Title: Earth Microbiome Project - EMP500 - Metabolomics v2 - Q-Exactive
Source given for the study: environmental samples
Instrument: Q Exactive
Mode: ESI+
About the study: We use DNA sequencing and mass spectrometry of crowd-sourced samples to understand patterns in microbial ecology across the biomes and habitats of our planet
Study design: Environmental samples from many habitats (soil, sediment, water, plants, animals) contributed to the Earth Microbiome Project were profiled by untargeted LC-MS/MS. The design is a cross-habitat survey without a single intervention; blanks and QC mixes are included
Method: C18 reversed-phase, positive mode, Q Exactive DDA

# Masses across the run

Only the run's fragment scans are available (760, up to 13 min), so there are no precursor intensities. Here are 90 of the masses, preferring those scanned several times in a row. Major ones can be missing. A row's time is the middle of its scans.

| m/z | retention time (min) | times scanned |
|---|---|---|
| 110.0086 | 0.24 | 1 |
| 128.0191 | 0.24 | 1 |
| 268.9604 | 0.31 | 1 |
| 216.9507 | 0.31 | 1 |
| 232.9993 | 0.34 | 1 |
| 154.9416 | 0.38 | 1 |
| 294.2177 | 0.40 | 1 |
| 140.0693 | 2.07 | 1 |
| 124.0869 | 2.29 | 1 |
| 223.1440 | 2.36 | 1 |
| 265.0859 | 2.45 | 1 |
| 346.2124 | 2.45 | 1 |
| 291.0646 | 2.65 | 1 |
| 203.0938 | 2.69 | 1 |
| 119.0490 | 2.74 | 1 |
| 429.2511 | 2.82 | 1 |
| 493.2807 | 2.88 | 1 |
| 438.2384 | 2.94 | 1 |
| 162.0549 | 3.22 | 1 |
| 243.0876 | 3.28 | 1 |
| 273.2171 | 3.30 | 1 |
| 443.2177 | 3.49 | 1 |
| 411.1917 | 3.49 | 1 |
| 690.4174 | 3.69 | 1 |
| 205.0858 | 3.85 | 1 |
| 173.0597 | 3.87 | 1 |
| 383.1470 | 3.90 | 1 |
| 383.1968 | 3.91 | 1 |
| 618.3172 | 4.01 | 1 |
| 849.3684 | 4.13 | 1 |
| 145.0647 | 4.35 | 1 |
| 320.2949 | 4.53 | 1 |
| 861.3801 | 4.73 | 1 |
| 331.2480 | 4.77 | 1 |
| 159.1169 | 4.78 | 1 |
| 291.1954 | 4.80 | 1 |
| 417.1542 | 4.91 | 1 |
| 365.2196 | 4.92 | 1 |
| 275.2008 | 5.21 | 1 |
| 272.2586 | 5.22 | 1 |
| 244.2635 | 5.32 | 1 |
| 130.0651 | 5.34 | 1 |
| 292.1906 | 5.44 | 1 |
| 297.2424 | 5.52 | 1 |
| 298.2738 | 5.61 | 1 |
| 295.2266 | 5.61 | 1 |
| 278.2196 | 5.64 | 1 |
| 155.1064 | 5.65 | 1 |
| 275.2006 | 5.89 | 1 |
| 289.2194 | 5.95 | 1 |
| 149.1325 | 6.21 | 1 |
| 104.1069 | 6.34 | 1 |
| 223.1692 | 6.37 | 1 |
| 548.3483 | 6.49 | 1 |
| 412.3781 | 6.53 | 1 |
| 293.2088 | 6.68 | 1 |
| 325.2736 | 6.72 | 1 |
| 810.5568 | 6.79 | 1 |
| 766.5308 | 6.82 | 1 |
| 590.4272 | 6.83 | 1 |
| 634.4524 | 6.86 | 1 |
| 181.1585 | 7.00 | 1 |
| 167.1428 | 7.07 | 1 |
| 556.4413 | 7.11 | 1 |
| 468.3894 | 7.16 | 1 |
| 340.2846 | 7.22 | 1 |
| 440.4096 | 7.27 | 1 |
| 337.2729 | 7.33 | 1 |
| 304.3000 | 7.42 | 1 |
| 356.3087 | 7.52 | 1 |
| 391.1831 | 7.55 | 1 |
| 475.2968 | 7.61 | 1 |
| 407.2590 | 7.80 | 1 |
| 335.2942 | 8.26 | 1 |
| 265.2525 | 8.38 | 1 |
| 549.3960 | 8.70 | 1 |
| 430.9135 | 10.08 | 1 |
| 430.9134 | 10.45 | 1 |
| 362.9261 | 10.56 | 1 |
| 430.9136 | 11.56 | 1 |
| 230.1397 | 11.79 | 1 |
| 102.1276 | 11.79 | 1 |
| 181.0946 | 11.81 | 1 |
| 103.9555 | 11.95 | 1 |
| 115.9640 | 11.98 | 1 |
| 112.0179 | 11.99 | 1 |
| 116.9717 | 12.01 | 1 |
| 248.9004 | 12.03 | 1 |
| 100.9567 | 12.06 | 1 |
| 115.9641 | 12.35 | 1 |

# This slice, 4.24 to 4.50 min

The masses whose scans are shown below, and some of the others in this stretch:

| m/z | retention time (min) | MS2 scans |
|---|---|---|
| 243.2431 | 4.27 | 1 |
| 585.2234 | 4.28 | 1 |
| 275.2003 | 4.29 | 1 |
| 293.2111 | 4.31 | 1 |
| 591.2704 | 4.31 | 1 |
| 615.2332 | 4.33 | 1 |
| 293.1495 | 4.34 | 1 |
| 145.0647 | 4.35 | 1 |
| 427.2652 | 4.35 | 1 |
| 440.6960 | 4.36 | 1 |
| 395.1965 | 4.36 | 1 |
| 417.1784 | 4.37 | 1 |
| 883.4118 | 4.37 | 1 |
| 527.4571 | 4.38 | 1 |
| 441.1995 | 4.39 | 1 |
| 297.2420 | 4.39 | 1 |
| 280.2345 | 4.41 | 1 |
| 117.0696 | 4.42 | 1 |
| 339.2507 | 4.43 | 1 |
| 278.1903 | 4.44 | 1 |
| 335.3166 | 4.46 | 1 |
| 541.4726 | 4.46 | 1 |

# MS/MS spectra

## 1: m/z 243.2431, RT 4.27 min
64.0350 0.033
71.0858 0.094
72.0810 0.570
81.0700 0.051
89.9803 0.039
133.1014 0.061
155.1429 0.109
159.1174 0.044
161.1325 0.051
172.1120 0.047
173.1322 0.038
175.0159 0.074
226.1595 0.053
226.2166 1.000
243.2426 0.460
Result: Ion C14H31N2O+, likely [M+H]+ of C14H30N2O; structure open.
Possible structures for C14H30N2O [M+H]+ (probability):
- N-(4-aminobutyl)decanamide, CCCCCCCCCC(=O)NCCCCN (in silico), p=12%
- something else, p=88%

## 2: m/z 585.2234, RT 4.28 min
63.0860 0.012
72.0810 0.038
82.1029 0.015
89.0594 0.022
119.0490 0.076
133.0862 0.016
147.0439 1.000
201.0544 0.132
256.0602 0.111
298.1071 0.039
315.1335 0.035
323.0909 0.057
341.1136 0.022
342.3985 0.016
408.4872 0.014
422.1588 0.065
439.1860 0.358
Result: Composition C33H33N2O8+; not identified further.

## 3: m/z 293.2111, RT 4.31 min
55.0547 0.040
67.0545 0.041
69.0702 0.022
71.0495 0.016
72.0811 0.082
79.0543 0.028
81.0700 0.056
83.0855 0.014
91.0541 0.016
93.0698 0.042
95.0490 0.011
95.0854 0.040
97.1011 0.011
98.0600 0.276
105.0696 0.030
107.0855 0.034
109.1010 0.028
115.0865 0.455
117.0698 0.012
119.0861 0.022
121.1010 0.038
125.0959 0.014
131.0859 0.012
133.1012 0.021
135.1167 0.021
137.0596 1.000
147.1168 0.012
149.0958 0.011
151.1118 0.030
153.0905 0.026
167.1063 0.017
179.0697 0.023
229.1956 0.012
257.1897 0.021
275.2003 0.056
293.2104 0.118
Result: Composition C18H29O3+; not identified further. This scan alone may not settle the call.

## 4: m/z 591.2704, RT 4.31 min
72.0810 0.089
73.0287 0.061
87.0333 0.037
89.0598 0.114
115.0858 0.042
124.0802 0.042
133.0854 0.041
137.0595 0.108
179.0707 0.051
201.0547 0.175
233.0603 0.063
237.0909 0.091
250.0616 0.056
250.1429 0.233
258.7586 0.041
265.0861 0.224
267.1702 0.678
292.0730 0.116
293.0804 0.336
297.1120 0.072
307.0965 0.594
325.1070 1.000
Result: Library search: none. No formula scored well. By mass alone: 89.0598 C4H9O2+, 73.0287 C3H5O2+, 72.0810 C4H10N+.

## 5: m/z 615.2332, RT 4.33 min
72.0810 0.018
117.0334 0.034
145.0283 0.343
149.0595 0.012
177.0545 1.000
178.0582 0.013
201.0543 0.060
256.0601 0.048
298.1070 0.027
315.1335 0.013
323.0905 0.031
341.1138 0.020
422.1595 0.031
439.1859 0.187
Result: Ion C34H35N2O9+, likely [M+H]+ of C34H34N2O9; structure open.

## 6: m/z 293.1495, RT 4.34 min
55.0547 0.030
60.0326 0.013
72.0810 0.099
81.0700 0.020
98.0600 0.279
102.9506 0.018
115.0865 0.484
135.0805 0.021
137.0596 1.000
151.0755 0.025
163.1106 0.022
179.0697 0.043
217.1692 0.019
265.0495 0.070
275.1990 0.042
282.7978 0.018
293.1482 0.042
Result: Composition C15H21N2O4+; not identified further.

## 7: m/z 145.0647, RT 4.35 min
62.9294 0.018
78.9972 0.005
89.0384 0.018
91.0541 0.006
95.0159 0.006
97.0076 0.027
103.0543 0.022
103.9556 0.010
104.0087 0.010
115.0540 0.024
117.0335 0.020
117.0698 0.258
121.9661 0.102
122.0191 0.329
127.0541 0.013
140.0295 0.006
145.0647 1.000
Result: Composition C10H9O+; not identified further. This scan alone may not settle the call.

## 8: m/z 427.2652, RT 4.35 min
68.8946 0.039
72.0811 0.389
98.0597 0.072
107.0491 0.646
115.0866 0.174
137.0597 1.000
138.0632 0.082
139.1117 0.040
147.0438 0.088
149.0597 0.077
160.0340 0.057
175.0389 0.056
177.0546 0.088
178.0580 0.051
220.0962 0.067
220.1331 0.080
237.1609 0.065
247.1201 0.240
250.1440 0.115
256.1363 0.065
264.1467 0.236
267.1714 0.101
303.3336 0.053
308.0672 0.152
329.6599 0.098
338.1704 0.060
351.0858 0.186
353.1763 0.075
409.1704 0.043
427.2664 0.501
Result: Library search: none. No formula scored well. By mass alone: 137.0597 C8H9O2+, 115.0866 C5H11N2O+, 107.0491 C7H7O+, 98.0597 C5H8NO+, 72.0811 C4H10N+.

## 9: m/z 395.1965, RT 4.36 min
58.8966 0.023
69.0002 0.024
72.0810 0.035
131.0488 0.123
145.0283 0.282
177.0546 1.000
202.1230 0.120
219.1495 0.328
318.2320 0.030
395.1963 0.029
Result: Ion C23H27N2O4+, likely [M+H]+ of C23H26N2O4; structure open.
Possible structures for C23H26N2O4 [M+H]+ (probability):
- COc1cc(C=CC(=O)N(CCCCN)C(=O)C=Cc2ccccc2)ccc1O (in silico), p=9%
- COc1cc(C=CC(O)=NCCCCNC(=O)C=Cc2ccccc2)ccc1O (in silico), p=5%
- something else, p=86%

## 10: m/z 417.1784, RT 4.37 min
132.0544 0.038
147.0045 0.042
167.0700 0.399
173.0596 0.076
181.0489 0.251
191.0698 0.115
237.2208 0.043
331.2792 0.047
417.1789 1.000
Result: Appears at about the same time as scan 9, and the two masses fit one molecule, C23H26N2O4, as [M+H]+ there and [M+Na]+ here. The ion is then C23H26N2NaO4+.

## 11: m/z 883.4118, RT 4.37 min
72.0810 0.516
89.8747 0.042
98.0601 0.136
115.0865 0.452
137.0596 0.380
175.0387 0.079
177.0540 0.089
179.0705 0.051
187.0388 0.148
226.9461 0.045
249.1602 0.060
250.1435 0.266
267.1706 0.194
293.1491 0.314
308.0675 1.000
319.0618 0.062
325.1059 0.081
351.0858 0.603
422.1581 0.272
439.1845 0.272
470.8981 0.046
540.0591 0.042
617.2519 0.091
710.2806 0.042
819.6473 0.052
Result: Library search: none. No formula scored well. By mass alone: 137.0596 C8H9O2+, 115.0865 C5H11N2O+, 98.0601 C5H8NO+, 72.0810 C4H10N+.

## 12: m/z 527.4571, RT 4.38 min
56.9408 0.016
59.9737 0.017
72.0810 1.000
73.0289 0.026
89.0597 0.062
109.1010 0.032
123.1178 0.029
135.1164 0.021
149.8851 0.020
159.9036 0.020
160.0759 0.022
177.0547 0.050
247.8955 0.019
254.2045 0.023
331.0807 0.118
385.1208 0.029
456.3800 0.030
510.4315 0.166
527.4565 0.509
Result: Tentative composition C34H59N2O2+.

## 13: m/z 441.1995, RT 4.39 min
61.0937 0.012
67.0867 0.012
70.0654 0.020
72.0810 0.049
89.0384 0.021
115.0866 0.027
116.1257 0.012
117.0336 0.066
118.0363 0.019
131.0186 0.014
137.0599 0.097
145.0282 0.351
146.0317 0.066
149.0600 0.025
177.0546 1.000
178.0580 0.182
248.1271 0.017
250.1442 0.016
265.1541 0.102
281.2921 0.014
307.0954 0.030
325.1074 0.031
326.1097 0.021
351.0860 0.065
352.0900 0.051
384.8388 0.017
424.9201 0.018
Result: Tentative composition C22H30N2NaO6+. Another ion of the same compound would help confirm this.

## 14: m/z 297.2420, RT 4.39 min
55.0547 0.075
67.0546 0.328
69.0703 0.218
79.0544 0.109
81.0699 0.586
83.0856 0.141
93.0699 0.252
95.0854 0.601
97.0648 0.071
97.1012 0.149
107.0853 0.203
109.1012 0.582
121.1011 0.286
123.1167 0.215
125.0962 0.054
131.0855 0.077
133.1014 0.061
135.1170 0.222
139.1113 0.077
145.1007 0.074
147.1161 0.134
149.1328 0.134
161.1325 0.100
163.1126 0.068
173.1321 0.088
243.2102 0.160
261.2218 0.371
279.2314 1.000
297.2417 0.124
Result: A weak lead: FA 18:1;O2, C18H34O4, [M+H-H2O]+.

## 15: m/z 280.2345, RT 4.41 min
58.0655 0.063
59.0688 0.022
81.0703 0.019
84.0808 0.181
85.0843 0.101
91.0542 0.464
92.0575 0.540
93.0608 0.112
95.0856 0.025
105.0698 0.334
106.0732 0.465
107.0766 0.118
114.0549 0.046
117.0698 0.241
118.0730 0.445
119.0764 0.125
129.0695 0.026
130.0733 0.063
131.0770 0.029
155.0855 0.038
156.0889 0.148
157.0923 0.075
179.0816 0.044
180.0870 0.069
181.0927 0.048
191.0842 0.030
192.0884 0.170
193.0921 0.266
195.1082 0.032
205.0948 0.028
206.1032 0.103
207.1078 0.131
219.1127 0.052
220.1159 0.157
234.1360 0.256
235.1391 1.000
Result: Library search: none. No formula scored well. By mass alone: 84.0808 C5H10N+, 58.0655 C3H8N+.

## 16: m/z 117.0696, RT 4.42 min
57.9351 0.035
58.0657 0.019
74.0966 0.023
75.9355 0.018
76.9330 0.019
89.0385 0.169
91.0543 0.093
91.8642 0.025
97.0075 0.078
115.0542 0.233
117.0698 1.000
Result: Composition C9H9+; not identified further. This scan alone may not settle the call.

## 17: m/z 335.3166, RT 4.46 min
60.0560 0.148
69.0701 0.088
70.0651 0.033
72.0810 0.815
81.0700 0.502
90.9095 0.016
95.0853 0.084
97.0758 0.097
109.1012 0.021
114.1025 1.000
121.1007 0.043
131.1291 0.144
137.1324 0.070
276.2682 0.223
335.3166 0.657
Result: Fragments: 114.1025 C5H12N3+, 81.0700 C6H9+, 72.0810 C4H10N+. Composition C20H39N4+; not identified further.

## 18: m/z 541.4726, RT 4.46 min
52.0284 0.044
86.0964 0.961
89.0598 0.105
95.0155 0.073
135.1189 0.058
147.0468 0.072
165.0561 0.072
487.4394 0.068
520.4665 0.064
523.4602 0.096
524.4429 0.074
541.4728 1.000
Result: Tentative composition C35H61N2O2+.
Possible structures for C35H60N2O2 [M+H]+ (probability):
- C=C(C)C1CCC(C)=CC1c1c(OCCCN(CC)CC)cc(CCCCC)cc1OCCCN(CC)CC, p=16%
- C=C(C)C1CCC2(C(=O)NCCCN(C)C)CCC3(C)C(CCC4C5(C)CCC(O)C(C)(C)C5CCC43C)C12, p=4%
- something else, p=80%

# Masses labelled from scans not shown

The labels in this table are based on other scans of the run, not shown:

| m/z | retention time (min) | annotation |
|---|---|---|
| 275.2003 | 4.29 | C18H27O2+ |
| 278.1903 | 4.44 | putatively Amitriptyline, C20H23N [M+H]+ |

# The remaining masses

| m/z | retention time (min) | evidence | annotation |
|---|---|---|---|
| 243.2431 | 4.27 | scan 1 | probably C14H30N2O [M+H]+ |
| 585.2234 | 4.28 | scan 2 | C33H33N2O8+ |
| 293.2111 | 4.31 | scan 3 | probably C18H29O3+ |
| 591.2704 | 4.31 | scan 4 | unknown |
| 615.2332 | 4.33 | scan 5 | probably C34H34N2O9 [M+H]+ |
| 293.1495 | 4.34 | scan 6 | C15H21N2O4+ |
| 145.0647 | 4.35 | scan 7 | probably C10H9O+ |
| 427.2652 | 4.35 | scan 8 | unknown |
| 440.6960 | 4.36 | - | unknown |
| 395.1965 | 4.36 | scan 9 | probably C23H26N2O4 [M+H]+ |
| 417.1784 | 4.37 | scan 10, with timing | probably [M+Na]+ of the molecule that gives 395.1965 (C23H26N2O4) |
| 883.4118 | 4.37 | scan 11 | unknown |
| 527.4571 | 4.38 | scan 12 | tentatively C34H59N2O2+ |
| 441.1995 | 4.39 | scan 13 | tentatively C22H30N2NaO6+ |
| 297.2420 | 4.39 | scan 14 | tentatively FA 18:1;O2, C18H34O4 [M+H-H2O]+ |
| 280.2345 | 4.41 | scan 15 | unknown |
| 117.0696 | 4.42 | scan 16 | probably C9H9+ |
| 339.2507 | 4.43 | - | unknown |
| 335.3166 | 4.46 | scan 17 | C20H39N4+ |
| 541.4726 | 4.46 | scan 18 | tentatively C35H61N2O2+ |

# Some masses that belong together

- At 4.36 min, 2 masses probably come from one molecule, C23H26N2O4: 395.1965 [M+H]+ and 417.1784 [M+Na]+.